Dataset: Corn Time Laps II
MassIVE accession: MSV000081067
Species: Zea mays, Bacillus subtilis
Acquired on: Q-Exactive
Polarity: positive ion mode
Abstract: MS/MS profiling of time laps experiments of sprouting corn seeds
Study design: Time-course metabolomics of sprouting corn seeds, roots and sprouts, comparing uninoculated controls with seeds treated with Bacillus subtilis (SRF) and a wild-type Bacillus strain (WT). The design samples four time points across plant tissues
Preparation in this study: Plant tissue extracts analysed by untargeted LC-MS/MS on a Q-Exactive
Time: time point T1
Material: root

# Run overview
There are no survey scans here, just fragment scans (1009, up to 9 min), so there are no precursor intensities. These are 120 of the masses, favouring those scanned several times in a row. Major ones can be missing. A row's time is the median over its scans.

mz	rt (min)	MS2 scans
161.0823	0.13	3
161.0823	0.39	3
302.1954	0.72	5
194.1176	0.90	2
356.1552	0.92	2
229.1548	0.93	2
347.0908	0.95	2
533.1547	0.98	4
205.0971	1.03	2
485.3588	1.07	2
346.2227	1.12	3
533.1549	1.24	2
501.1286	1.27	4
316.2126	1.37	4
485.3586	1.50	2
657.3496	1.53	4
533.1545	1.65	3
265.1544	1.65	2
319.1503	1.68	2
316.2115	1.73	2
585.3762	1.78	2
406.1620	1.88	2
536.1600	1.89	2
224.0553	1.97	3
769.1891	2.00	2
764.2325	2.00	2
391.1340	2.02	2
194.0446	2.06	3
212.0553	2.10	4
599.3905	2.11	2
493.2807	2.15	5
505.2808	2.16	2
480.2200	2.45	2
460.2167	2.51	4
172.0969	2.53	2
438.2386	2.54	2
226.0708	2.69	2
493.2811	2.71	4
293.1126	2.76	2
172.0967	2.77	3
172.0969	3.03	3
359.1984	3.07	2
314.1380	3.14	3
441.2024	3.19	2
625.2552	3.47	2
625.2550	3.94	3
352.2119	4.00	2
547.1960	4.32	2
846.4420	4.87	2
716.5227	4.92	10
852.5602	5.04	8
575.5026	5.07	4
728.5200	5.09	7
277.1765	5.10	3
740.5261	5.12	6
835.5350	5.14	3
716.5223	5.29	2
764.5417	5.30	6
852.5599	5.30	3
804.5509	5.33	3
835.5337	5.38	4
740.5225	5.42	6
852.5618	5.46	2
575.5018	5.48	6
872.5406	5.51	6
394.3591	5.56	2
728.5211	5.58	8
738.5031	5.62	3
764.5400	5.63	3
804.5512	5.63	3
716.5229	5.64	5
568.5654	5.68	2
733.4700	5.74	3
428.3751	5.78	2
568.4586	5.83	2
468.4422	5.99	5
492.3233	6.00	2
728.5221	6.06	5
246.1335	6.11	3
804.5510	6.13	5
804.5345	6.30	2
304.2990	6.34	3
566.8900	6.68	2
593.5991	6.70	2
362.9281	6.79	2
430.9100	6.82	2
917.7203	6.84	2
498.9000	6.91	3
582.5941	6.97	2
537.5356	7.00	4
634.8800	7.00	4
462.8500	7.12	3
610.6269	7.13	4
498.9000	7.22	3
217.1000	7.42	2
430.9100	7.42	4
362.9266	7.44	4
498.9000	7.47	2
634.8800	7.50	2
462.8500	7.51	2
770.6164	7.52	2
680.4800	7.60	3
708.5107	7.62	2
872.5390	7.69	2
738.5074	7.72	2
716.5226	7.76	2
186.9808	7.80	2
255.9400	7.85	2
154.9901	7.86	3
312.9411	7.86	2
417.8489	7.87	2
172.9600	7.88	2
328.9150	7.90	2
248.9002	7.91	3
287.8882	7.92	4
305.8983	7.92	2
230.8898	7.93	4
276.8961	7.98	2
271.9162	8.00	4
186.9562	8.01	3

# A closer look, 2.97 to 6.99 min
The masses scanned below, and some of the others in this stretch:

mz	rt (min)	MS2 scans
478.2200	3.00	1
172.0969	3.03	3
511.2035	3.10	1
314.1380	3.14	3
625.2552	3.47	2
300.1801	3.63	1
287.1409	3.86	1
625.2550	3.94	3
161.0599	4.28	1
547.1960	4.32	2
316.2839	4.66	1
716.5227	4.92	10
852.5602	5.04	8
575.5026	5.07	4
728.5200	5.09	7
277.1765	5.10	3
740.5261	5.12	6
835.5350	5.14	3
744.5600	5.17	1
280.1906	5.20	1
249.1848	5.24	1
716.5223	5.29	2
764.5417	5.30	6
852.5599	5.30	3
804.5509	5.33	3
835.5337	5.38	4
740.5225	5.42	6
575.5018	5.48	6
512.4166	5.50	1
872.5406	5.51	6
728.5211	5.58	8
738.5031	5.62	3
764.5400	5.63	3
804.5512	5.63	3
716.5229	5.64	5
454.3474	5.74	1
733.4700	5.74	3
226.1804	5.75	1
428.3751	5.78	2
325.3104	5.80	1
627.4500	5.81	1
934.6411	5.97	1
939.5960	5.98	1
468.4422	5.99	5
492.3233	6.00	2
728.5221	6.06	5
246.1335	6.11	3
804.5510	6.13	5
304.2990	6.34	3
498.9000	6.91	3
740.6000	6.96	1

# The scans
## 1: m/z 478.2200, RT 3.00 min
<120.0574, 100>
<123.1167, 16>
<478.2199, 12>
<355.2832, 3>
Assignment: Formula candidates: C21H37NO9P+ 0.42; C26H33NNaO6+ 0.12. Small ions: 123.1167 C9H15+.

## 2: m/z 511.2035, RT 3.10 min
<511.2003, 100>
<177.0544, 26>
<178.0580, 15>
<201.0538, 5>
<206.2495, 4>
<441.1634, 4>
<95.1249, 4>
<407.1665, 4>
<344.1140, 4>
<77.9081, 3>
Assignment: Formula candidates: C22H31N4O10+ 0.09.

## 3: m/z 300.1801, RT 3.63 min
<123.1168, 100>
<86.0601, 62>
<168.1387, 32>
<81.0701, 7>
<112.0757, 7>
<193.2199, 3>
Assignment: Composition C15H26NO5+; not identified further.
Assigned peaks:
81.0701 C6H9+
86.0601 C4H8NO+
112.0757 C6H10NO+
123.1168 C9H15+
168.1387 C10H18NO+

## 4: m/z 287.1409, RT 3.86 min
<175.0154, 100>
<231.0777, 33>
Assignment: C14H24O4P+; most likely C14H23O4P as [M+H]+. No structure assigned.
Assigned peaks:
175.0154 C6H8O4P+
231.0777 C10H16O4P+ (loss of C4H8)

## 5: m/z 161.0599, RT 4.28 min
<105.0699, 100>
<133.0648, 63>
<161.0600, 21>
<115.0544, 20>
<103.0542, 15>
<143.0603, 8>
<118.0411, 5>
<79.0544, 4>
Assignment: Composition C10H9O2+; not identified further.
Ranked candidates for C10H8O2 [M+H]+:
Viburtinal, Cc1cocc2c(C=O)ccc1-2 (0.09)
3-methyl-1-benzofuran-7-carbaldehyde, Cc1coc2c(C=O)cccc12 (0.04)
none of these (0.87)
Assigned peaks:
103.0542 C8H7+ (loss of C2H2O2)
105.0699 C8H9+ (loss of C2O2)
115.0544 C9H7+ (loss of CH2O2)
133.0648 C9H9O+ (loss of CO)
161.0600 C10H9O2+ (precursor)

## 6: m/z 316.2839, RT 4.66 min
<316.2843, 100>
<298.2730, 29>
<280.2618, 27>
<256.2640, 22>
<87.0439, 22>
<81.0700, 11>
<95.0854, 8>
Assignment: Best ion formula, uncertain: C18H38NO3+.
Ranked candidates for C18H37NO3 [M+H]+:
Prosopine, CC(O)CCCCCCCCCCC1CCC(O)C(CO)N1 (0.17)
none of these (0.83)
Assigned peaks:
81.0700 C6H9+
87.0439 C4H7O2+
95.0854 C7H11+
256.2640 C16H34NO+ (loss of C2H4O2)
298.2730 C18H36NO2+ (loss of H2O)
316.2843 C18H38NO3+ (precursor)

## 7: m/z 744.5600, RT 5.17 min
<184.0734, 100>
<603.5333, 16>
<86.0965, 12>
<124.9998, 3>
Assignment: Formula candidates: C39H79NNaO10+ 0.16. Small ions: 86.0965 C5H12N+.

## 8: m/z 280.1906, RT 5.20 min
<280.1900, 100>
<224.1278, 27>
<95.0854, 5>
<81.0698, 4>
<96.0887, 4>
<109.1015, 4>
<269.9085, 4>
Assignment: Composition C16H26NO3+; not identified further. This scan alone may not settle the call.
Assigned peaks:
81.0698 C6H9+
95.0854 C7H11+
109.1015 C8H13+
224.1278 C12H18NO3+ (loss of C4H8)
280.1900 C16H26NO3+ (precursor)

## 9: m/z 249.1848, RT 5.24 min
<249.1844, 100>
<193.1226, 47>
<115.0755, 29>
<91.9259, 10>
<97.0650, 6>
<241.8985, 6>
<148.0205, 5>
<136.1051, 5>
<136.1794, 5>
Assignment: Composition C16H25O2+; not identified further.
Assigned peaks:
97.0650 C6H9O+
115.0755 C6H11O2+
193.1226 C12H17O2+ (loss of C4H8)
249.1844 C16H25O2+ (precursor)

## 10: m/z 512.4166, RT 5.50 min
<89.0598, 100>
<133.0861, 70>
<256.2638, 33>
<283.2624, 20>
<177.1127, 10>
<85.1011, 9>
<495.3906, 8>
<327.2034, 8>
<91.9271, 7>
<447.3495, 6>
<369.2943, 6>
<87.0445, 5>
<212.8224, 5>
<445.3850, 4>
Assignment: Composition C26H58NO8+; not identified further.
Assigned peaks:
85.1011 C6H13+
87.0445 C4H7O2+
89.0598 C4H9O2+
133.0861 C6H13O3+
177.1127 C8H17O4+
256.2638 C16H34NO+
495.3906 C26H55O8+ (loss of NH3)

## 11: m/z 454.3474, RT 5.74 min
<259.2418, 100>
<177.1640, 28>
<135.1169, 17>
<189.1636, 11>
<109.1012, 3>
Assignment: Formula candidates: C33H44N+ 0.84. If C33H44N+: assigned product ions: 259.2418 C19H31+, 189.1636 C14H21+, 177.1640 C13H21+, 135.1169 C10H15+.

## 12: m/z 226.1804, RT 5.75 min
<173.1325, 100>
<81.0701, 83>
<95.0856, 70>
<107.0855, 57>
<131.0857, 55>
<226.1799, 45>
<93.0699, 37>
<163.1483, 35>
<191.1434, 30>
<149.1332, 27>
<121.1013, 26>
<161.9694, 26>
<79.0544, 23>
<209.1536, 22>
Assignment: Composition C13H24NO2+; not identified further.
Assigned peaks:
79.0544 C6H7+
81.0701 C6H9+
93.0699 C7H9+
95.0856 C7H11+
107.0855 C8H11+
121.1013 C9H13+
131.0857 C10H11+
149.1332 C11H17+ (loss of C2H7NO2)
163.1483 C12H19+ (loss of CH5NO2)
173.1325 C13H17+ (loss of 2 H2O + NH3)
191.1434 C13H19O+ (loss of H2O + NH3)
209.1536 C13H21O2+ (loss of NH3)
226.1799 C13H24NO2+ (precursor)

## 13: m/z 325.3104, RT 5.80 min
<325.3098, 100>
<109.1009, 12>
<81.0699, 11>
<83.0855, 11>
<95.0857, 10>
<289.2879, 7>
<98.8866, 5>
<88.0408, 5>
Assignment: Composition C21H41O2+; not identified further.
Ranked candidates:
Propylene glycol monostearate, CCCCCCCCCCCCCCCCCC(=O)OCC(C)O as [M+H-H2O]+ (0.28)
henicosa-12,15-diene-1,3-diol, CCCCCC=CCC=CCCCCCCCCC(O)CCO as [M+H]+ (0.05)
5-methyl-5-(4,8,12-trimethyltridecyl)oxolan-2-one, CC(C)CCCC(C)CCCC(C)CCCC1(C)CCC(=O)O1 as [M+H]+ (0.04)
none of these (0.63)
Assigned peaks:
81.0699 C6H9+
83.0855 C6H11+
95.0857 C7H11+
109.1009 C8H13+
325.3098 C21H41O2+ (precursor)

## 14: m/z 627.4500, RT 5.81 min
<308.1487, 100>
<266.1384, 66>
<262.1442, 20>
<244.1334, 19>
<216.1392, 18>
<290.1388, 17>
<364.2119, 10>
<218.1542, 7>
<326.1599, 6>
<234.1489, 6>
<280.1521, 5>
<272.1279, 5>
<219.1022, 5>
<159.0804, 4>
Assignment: Formula candidates: C34H64N2O6P+ 0.13.

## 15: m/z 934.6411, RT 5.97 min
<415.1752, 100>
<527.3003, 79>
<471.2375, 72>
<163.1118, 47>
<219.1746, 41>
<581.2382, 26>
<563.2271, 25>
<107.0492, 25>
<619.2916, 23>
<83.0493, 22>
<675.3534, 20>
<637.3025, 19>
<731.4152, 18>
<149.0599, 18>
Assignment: [M+NH4]+ of C56H84O10, probably CC(C)(C)c1cc(CCC(=O)OCC(CO)(COC(=O)CCc2cc(C(C)(C)C)c(O)c(C(C)(C)C)c2)COC(=O)CCc2cc(C(C)(C)C)c(O)c(C(C)(C)C)c2)cc(C(C)(C)C)c1O.
Ranked candidates for C56H84O10 [M+NH4]+:
CC(C)(C)c1cc(CCC(=O)OCC(CO)(COC(=O)CCc2cc(C(C)(C)C)c(O)c(C(C)(C)C)c2)COC(=O)CCc2cc(C(C)(C)C)c(O)c(C(C)(C)C)c2)cc(C(C)(C)C)c1O (0.74)
none of these (0.26)
Assigned peaks:
83.0493 C5H7O+
107.0492 C7H7O+ hydroxybenzyl
149.0599 C9H9O2+
163.1118 C11H15O+
219.1746 C15H23O+ from *Cc1cc(C(C)(C)C)c(O)c(C(C)(C)C)c1
415.1752 C23H27O7+
471.2375 C27H35O7+
527.3003 C31H43O7+
581.2382 C32H37O10+
637.3025 C36H45O10+

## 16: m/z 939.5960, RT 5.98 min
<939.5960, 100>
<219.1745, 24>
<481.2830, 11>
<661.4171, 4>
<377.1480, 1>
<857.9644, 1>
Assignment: Comes out with scan 15, and together they fit one molecule, C56H84O10, as [M+NH4]+ there and [M+Na]+ here. [M+Na]+ of C56H84O10, probably CC(C)(C)c1cc(CCC(=O)OCC(CO)(COC(=O)CCc2cc(C(C)(C)C)c(O)c(C(C)(C)C)c2)COC(=O)CCc2cc(C(C)(C)C)c(O)c(C(C)(C)C)c2)cc(C(C)(C)C)c1O. This ion alone may not settle the call.
Assigned peaks:
219.1745 C15H23O+ from *Cc1cc(C(C)(C)C)c(O)c(C(C)(C)C)c1
939.5960 C56H84NaO10+ (precursor)

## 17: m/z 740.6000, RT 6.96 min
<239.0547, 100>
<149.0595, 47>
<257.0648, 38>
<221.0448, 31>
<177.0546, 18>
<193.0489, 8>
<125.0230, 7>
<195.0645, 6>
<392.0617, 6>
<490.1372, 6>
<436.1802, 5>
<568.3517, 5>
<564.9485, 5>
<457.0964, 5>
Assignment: Best ion formula, uncertain: C43H82NO8+.
Assigned peaks:
125.0230 C6H5O3+
149.0595 C9H9O2+
177.0546 C10H9O3+
193.0489 C10H9O4+
195.0645 C10H11O4+
221.0448 C11H9O5+
239.0547 C11H11O6+
257.0648 C11H13O7+

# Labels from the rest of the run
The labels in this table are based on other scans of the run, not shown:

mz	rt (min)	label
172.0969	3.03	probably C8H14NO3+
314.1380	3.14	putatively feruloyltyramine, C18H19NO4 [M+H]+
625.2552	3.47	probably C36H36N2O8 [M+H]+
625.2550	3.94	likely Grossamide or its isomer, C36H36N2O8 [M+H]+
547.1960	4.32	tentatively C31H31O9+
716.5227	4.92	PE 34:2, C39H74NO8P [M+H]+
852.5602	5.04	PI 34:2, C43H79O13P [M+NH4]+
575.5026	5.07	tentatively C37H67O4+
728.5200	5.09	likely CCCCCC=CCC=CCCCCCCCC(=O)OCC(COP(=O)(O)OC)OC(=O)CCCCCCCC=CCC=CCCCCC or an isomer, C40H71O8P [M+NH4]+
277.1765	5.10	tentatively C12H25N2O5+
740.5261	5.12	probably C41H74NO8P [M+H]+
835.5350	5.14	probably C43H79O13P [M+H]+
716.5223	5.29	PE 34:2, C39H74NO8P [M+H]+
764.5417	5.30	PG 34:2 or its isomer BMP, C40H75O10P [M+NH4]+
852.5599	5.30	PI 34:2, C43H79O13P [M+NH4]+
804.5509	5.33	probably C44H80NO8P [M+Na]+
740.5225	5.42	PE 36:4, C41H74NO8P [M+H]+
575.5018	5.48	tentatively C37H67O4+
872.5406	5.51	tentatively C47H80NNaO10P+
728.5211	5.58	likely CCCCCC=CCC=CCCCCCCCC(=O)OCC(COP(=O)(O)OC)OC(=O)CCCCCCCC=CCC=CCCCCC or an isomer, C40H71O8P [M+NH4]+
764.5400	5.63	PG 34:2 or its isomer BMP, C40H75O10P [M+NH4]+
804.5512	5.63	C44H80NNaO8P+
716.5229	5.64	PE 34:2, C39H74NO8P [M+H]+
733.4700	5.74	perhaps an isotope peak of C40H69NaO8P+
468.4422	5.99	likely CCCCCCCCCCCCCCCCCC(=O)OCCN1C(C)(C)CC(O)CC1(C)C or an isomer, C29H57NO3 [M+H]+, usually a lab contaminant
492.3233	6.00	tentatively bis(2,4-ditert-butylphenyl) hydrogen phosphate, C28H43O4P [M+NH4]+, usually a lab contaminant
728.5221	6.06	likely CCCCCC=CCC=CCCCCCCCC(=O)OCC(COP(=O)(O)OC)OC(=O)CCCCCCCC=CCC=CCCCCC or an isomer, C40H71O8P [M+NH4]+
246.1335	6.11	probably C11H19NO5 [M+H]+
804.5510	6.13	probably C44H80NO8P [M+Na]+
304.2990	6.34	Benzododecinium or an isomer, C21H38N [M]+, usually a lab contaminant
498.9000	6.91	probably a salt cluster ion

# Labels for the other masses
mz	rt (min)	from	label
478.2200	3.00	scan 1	unassigned
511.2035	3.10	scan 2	unassigned
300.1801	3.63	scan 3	C15H26NO5+
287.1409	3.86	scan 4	probably C14H23O4P [M+H]+
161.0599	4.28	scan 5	C10H9O2+
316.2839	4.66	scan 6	tentatively C18H38NO3+
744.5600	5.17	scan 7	unassigned
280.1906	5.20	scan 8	probably C16H26NO3+
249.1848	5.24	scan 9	C16H25O2+
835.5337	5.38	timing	probably [M+H]+ of the molecule that gives 852.5599 (PI 34:2)
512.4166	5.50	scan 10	C26H58NO8+
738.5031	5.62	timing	probably [M+Na]+ of the molecule that gives 716.5229 (PE 34:2)
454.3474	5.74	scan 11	unassigned
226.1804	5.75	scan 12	C13H24NO2+
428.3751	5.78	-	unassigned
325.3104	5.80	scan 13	C21H41O2+
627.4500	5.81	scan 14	unassigned
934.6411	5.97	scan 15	likely CC(C)(C)c1cc(CCC(=O)OCC(CO)(COC(=O)CCc2cc(C(C)(C)C)c(O)c(C(C)(C)C)c2)COC(=O)CCc2cc(C(C)(C)C)c(O)c(C(C)(C)C)c2)cc(C(C)(C)C)c1O, C56H84O10 [M+NH4]+, usually a lab contaminant
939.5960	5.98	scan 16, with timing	probably [M+Na]+ of the molecule that gives 934.6411 (C56H84O10), usually a lab contaminant
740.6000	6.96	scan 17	tentatively C43H82NO8+

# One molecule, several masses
- At 5.30 min, 2 masses probably come from one molecule, PI 34:2 (C43H79O13P): 852.5599 [M+NH4]+ and 835.5337 [M+H]+.
- At 5.64 min, 2 masses probably come from one molecule, PE 34:2 (C39H74NO8P): 716.5229 [M+H]+ and 738.5031 [M+Na]+.
- At 5.97 min, 2 masses probably come from one molecule, likely CC(C)(C)c1cc(CCC(=O)OCC(CO)(COC(=O)CCc2cc(C(C)(C)C)c(O)c(C(C)(C)C)c2)COC(=O)CCc2cc(C(C)(C)C)c(O)c(C(C)(C)C)c2)cc(C(C)(C)C)c1O (C56H84O10), usually a lab contaminant: 934.6411 [M+NH4]+ and 939.5960 [M+Na]+.